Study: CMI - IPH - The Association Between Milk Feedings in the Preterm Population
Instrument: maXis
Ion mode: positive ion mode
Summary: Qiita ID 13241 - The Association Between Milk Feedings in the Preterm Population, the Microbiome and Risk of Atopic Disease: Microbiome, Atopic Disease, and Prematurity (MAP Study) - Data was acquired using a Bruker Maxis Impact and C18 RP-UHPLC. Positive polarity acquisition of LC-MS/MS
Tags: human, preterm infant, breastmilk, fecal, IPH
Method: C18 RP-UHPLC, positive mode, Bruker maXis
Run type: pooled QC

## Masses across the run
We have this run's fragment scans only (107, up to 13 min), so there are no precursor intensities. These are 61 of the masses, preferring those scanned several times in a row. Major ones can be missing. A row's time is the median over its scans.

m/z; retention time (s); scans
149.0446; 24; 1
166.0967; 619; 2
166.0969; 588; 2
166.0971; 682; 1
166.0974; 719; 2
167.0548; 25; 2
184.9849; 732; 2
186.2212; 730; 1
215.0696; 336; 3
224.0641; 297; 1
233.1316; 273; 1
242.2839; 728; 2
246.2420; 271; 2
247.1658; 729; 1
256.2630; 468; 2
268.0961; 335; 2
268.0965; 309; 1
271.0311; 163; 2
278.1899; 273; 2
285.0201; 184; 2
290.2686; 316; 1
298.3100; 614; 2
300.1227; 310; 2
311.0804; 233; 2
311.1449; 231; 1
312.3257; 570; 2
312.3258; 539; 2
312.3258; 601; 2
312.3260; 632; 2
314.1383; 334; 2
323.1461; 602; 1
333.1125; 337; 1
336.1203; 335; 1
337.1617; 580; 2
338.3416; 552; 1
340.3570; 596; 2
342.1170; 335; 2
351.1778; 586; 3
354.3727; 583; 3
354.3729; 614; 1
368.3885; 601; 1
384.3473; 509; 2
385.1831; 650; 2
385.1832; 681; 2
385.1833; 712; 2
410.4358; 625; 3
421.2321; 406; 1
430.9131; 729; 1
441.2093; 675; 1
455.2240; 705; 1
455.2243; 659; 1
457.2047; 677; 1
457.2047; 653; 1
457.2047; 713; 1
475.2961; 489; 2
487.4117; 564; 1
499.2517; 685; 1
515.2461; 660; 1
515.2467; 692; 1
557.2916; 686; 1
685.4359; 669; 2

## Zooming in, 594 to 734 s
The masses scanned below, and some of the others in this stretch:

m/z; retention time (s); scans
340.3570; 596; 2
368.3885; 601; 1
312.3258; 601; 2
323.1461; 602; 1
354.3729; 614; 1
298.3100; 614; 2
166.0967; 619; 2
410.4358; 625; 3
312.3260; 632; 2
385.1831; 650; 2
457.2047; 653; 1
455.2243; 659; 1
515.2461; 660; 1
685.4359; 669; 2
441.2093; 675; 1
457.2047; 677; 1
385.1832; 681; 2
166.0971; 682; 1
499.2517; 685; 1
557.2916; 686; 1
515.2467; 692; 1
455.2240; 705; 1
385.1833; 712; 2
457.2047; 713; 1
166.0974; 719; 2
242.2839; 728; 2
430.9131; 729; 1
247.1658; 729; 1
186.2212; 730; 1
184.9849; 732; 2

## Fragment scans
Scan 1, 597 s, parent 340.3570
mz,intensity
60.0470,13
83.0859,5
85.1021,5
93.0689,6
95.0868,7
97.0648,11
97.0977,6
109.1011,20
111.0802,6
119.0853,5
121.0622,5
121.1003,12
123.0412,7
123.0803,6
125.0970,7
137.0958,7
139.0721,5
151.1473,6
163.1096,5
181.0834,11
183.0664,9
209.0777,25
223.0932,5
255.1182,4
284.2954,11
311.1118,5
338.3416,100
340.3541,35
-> Likely formula C22H45NO ([M+H]+, ion C22H46NO+).

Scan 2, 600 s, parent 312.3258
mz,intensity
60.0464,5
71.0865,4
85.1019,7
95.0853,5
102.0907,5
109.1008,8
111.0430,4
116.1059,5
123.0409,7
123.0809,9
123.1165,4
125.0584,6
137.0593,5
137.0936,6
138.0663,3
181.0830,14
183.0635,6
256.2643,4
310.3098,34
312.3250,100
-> Likely formula C20H41NO ([M+H]+, ion C20H42NO+).

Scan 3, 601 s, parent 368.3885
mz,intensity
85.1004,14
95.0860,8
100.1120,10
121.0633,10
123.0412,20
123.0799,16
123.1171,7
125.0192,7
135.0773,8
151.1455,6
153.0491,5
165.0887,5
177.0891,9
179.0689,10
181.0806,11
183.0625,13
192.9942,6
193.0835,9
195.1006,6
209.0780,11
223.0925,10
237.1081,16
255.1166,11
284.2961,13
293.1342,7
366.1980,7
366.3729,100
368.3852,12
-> Low-mass fragments fit 123.1171 C9H15+, 100.1120 C6H14N+, 95.0860 C7H11+, 85.1004 C6H13+. Candidate ion formulas, none certain: C24H50NO+ 0.43.

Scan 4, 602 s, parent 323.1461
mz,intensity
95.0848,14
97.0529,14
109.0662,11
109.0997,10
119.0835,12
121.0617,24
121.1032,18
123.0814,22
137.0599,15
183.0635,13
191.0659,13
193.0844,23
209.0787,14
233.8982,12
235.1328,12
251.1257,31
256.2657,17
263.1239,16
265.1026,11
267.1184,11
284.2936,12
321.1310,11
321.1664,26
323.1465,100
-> Best ion formula, uncertain: C15H24NaO6+. The call may need more than this one scan.
Peak formulas, by exact mass: 323.1465 = precursor; 267.1184 = C12H20NaO5+ (loss of C3H4O); 265.1026 = C12H18NaO5+ (loss of C3H6O); 263.1239 = C13H20NaO4+ (loss of C2H4O2); 235.1328 = C14H19O3+; 209.0787 = C9H14NaO4+; 193.0844 = C11H13O3+; 183.0635 = C9H11O4+; 137.0599 = C8H9O2+; 121.0617 = C6H10NaO+; 95.0848 = C7H11+

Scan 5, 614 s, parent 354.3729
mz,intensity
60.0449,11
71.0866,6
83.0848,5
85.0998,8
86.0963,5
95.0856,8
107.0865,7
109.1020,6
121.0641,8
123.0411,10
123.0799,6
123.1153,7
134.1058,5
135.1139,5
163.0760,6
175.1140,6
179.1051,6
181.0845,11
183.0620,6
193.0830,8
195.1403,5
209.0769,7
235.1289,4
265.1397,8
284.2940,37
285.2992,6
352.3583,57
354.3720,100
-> Best ion formula, uncertain: C23H48NO+.

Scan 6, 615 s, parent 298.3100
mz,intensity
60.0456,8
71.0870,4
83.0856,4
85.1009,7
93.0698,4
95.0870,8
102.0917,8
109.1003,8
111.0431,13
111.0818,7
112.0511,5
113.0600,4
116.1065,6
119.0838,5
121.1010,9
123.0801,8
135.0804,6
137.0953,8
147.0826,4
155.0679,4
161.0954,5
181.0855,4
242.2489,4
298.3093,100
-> Best ion formula, uncertain: C19H40NO+. This scan alone may not settle the call.

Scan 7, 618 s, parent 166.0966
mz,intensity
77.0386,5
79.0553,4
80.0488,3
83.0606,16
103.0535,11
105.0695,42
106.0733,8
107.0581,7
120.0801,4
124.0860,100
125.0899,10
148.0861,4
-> Best ion formula, uncertain: C8H12N3O+.
Peak formulas, by exact mass: 148.0861 = C8H10N3+ (loss of H2O); 124.0860 = C6H10N3+ (loss of C2H2O); 83.0606 = C4H7N2+ (loss of C4H5NO); 77.0386 = C6H5+ (loss of C2H7N3O)

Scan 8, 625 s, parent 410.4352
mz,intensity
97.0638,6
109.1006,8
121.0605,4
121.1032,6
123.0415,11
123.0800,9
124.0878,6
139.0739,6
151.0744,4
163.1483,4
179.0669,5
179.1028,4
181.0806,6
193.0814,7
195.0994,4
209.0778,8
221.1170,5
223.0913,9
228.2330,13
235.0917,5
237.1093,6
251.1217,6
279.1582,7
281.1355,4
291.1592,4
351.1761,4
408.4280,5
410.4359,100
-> Best ion formula, uncertain: C27H56NO+.

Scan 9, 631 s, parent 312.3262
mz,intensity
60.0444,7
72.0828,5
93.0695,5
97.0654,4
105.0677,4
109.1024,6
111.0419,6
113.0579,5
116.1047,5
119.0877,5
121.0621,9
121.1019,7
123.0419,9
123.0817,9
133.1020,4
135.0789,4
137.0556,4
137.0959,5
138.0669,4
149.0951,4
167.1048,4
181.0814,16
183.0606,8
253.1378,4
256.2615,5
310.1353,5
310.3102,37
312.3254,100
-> Best ion formula, uncertain: C20H42NO+. This scan alone may not settle the call.

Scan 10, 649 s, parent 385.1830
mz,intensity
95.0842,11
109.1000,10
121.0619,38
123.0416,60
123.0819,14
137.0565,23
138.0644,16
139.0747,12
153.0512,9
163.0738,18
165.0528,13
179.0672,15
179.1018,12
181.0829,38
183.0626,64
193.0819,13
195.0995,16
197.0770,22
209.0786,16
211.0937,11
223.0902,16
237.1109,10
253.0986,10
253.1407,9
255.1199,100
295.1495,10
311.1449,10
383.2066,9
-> Best ion formula, uncertain: C17H30NaO8+.
Peak formulas, by exact mass: 311.1449 = C14H24NaO6+ (loss of C3H6O2); 295.1495 = C14H24NaO5+ (loss of C3H6O3); 255.1199 = C11H20NaO5+; 253.1407 = C12H22NaO4+; 211.0937 = C9H16NaO4+; 209.0786 = C9H14NaO4+; 197.0770 = C8H14NaO4+; 195.0995 = C9H16NaO3+; 193.0819 = C9H14NaO3+; 183.0626 = C7H12NaO4+; 181.0829 = C8H14NaO3+; 179.0672 = C8H12NaO3+; 165.0528 = C7H10NaO3+; 163.0738 = C10H11O2+; 153.0512 = C6H10NaO3+; 139.0747 = C8H11O2+; 137.0565 = C6H10NaO2+; 121.0619 = C6H10NaO+; 109.1000 = C8H13+; 95.0842 = C7H11+

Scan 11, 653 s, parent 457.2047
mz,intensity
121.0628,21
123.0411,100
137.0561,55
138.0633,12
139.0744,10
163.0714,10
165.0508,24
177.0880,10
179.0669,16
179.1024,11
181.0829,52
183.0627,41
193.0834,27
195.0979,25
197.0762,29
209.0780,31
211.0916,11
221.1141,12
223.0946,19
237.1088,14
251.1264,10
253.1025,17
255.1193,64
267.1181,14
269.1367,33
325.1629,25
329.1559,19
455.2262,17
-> Best ion formula, uncertain: C20H34NaO10+. The call may need more than this one scan.
Peak formulas, by exact mass: 329.1559 = C14H26NaO7+; 267.1181 = C12H20NaO5+; 255.1193 = C11H20NaO5+; 253.1025 = C11H18NaO5+; 251.1264 = C14H19O4+; 237.1088 = C11H18NaO4+; 221.1141 = C11H18NaO3+; 209.0780 = C9H14NaO4+; 195.0979 = C9H16NaO3+; 193.0834 = C9H14NaO3+; 183.0627 = C7H12NaO4+; 181.0829 = C8H14NaO3+; 179.0669 = C8H12NaO3+; 177.0880 = C9H14NaO2+; 165.0508 = C7H10NaO3+; 163.0714 = C8H12NaO2+; 139.0744 = C8H11O2+; 137.0561 = C6H10NaO2+; 121.0628 = C6H10NaO+

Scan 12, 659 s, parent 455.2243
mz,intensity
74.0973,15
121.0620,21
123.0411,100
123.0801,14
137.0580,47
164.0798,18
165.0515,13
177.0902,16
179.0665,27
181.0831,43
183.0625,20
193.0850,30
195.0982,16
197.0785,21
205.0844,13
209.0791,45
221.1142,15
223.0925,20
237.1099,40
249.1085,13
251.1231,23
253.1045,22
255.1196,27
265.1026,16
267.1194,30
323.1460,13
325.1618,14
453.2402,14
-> Low-mass fragments fit 74.0973 C4H12N+.

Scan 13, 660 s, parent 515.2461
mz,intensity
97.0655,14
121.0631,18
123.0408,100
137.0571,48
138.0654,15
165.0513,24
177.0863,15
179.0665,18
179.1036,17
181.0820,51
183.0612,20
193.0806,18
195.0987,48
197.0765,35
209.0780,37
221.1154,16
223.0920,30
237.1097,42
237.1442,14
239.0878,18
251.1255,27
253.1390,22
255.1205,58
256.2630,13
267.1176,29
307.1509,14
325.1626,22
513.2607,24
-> Best ion formula, uncertain: C21H35N6O9+. The call may need more than this one scan.
Peak formulas, by exact mass: 237.1097 = C9H13N6O2+; 209.0780 = C7H9N6O2+; 195.0987 = C7H11N6O+; 193.0806 = C6H13N2O5+; 179.1036 = C7H11N6+; 177.0863 = C6H13N2O4+; 138.0654 = C6H8N3O+; 121.0631 = C6H7N3+•; 97.0655 = C6H9O+

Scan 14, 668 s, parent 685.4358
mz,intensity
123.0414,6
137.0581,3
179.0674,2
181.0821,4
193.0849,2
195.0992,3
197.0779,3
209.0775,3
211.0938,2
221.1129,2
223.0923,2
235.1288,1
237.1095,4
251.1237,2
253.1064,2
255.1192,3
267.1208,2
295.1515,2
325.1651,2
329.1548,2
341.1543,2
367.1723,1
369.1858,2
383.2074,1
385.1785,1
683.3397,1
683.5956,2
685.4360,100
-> The ion is C42H63NaO4P+. This ion alone may not settle the call.

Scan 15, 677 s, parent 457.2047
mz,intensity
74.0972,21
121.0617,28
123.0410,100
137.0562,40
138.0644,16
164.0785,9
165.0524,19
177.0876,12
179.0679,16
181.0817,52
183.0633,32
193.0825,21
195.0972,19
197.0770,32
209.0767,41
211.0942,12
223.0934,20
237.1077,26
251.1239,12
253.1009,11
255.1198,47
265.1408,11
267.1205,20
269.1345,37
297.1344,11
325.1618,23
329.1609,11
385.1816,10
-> Best ion formula, uncertain: C20H34NaO10+. The call may need more than this one scan.
Peak formulas, by exact mass: 385.1816 = C17H30NaO8+ (loss of C3H4O2); 325.1618 = C15H26NaO6+; 269.1345 = C12H22NaO5+; 255.1198 = C11H20NaO5+; 251.1239 = C12H20NaO4+; 237.1077 = C11H18NaO4+; 223.0934 = C10H16NaO4+; 211.0942 = C9H16NaO4+; 209.0767 = C9H14NaO4+; 197.0770 = C8H14NaO4+; 193.0825 = C9H14NaO3+; 183.0633 = C7H12NaO4+; 181.0817 = C8H14NaO3+; 179.0679 = C8H12NaO3+; 177.0876 = C9H14NaO2+; 165.0524 = C7H10NaO3+; 137.0562 = C6H10NaO2+; 121.0617 = C6H10NaO+

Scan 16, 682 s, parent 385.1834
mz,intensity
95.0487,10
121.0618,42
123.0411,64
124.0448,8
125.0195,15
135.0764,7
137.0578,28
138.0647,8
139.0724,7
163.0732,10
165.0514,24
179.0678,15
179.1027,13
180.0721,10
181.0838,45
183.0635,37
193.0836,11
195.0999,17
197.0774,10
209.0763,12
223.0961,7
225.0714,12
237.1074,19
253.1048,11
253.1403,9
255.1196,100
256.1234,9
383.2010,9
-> Best ion formula, uncertain: C17H30NaO8+.
Peak formulas, by exact mass: 255.1196 = C11H20NaO5+; 253.1403 = C12H22NaO4+; 253.1048 = C11H18NaO5+; 237.1074 = C11H18NaO4+; 225.0714 = C9H14NaO5+; 209.0763 = C9H14NaO4+; 197.0774 = C8H14NaO4+; 195.0999 = C11H15O3+; 193.0836 = C9H14NaO3+; 183.0635 = C9H11O4+; 181.0838 = C8H14NaO3+; 179.1027 = C9H16NaO2+; 179.0678 = C8H12NaO3+; 165.0514 = C7H10NaO3+; 163.0732 = C8H12NaO2+; 139.0724 = C6H12NaO2+; 137.0578 = C6H10NaO2+; 125.0195 = C4H6NaO3+; 121.0618 = C6H10NaO+; 95.0487 = C6H7O+

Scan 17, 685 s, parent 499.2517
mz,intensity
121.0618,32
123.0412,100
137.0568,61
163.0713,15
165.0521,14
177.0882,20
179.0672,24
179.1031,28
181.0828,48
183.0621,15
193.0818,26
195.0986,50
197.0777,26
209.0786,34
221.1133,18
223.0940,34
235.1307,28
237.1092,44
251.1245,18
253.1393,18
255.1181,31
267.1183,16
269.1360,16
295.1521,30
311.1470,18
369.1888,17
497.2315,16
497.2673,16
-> Candidate ion formulas, none certain: C23H40NaO10+ 0.17.

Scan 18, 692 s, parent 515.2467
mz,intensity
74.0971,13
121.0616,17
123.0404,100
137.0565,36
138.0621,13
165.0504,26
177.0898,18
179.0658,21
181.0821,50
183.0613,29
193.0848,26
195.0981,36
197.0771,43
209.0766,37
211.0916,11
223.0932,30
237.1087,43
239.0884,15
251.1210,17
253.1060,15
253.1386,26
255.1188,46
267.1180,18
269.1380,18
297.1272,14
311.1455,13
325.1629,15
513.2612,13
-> Best ion formula, uncertain: C21H35N6O9+. The call may need more than this one scan.
Peak formulas, by exact mass: 297.1272 = C10H21N2O8+; 239.0884 = C8H11N6O3+; 211.0916 = C6H15N2O6+; 193.0848 = C11H13O3+; 179.0658 = C5H11N2O5+; 177.0898 = C11H13O2+; 74.0971 = C4H12N+

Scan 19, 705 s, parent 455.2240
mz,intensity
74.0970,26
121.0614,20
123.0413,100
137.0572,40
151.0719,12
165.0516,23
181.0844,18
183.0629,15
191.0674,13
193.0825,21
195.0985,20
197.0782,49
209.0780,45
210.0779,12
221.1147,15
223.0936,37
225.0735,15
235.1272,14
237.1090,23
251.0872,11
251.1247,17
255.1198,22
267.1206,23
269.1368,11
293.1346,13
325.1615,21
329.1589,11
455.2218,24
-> Best ion formula, uncertain: C21H36NaO9+. This scan alone may not settle the call.
Peak formulas, by exact mass: 455.2218 = precursor; 329.1589 = C16H25O7+; 293.1346 = C14H22NaO5+; 255.1198 = C11H20NaO5+; 251.1247 = C12H20NaO4+; 251.0872 = C11H16NaO5+; 237.1090 = C11H18NaO4+; 223.0936 = C10H16NaO4+; 221.1147 = C11H18NaO3+; 209.0780 = C9H14NaO4+; 197.0782 = C8H14NaO4+; 195.0985 = C9H16NaO3+; 193.0825 = C9H14NaO3+; 191.0674 = C9H12NaO3+; 183.0629 = C7H12NaO4+; 181.0844 = C10H13O3+; 165.0516 = C7H10NaO3+; 151.0719 = C7H12NaO2+; 137.0572 = C6H10NaO2+; 121.0614 = C6H10NaO+

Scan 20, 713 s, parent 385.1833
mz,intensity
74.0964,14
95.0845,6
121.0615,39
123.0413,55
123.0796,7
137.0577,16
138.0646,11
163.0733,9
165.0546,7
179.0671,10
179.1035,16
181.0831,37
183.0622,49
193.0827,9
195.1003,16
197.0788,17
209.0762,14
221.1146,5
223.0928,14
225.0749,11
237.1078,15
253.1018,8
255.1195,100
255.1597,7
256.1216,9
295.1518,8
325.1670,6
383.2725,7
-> Best ion formula, uncertain: C17H30NaO8+.
Peak formulas, by exact mass: 255.1597 = C14H23O4+; 255.1195 = C11H20NaO5+; 237.1078 = C11H18NaO4+; 223.0928 = C10H16NaO4+; 221.1146 = C11H18NaO3+; 197.0788 = C8H14NaO4+; 195.1003 = C11H15O3+; 193.0827 = C9H14NaO3+; 183.0622 = C7H12NaO4+; 181.0831 = C8H14NaO3+; 179.1035 = C9H16NaO2+; 179.0671 = C8H12NaO3+; 165.0546 = C9H9O3+; 163.0733 = C8H12NaO2+; 137.0577 = C6H10NaO2+; 121.0615 = C6H10NaO+; 95.0845 = C7H11+

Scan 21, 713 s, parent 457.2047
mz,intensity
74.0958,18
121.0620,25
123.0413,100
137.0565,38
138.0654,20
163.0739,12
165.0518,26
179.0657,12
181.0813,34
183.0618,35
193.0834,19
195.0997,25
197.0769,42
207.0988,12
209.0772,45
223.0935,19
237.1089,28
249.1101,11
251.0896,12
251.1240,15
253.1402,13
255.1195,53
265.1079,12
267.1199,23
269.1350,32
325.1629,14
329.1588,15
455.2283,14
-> Likely formula C20H34O10 ([M+Na]+, ion C20H34NaO10+). This scan alone may not settle the call.
Peak formulas, by exact mass: 329.1588 = C16H25O7+; 269.1350 = C12H22NaO5+; 267.1199 = C12H20NaO5+; 255.1195 = C11H20NaO5+; 253.1402 = C12H22NaO4+; 251.1240 = C12H20NaO4+; 237.1089 = C11H18NaO4+; 223.0935 = C10H16NaO4+; 209.0772 = C9H14NaO4+; 207.0988 = C10H16NaO3+; 197.0769 = C8H14NaO4+; 193.0834 = C9H14NaO3+; 183.0618 = C7H12NaO4+; 165.0518 = C7H10NaO3+; 163.0739 = C10H11O2+; 137.0565 = C6H10NaO2+; 121.0620 = C6H10NaO+

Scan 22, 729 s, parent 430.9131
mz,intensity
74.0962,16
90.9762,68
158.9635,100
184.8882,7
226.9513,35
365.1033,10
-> Reads as salt cluster ion.

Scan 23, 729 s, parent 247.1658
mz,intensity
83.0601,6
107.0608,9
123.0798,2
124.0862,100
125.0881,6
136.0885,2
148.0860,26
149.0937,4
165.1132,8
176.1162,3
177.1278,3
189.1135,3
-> Best ion formula, uncertain: C12H19N6+.
Peak formulas, by exact mass: 165.1132 = C8H13N4+ (loss of C4H6N2); 148.0860 = C8H10N3+ (loss of C4H9N3); 124.0862 = C6H10N3+; 107.0608 = C6H7N2+; 83.0601 = C4H7N2+

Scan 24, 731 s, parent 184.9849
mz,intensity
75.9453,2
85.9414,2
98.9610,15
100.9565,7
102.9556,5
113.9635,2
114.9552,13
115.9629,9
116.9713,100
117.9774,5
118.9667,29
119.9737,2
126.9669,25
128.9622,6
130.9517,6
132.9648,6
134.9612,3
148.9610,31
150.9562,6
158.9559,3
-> Reads as inorganic or metal-containing ion.

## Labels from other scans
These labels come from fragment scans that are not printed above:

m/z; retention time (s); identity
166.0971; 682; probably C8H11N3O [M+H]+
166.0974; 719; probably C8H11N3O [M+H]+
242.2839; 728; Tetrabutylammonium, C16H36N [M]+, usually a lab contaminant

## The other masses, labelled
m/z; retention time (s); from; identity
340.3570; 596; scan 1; probably C22H45NO [M+H]+
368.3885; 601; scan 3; unknown
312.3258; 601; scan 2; probably C20H41NO [M+H]+
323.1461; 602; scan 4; tentatively C15H24NaO6+
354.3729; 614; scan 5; tentatively C23H48NO+
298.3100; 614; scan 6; tentatively C19H40NO+
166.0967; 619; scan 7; tentatively C8H12N3O+
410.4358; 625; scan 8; tentatively C27H56NO+
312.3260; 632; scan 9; tentatively C20H42NO+
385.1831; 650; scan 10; tentatively C17H30NaO8+
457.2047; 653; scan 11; tentatively C20H34NaO10+
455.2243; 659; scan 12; unknown
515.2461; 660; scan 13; tentatively C21H35N6O9+
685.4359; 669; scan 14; probably C42H63NaO4P+
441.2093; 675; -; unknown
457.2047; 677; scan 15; tentatively C20H34NaO10+
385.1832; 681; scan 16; tentatively C17H30NaO8+
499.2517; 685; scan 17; unknown
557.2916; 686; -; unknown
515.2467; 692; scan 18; tentatively C21H35N6O9+
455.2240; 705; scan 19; tentatively C21H36NaO9+
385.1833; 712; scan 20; tentatively C17H30NaO8+
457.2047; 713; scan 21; probably C20H34O10 [M+Na]+
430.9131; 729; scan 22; probably a salt cluster ion
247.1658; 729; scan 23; tentatively C12H19N6+
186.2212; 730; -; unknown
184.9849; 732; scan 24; probably an inorganic or metal-containing ion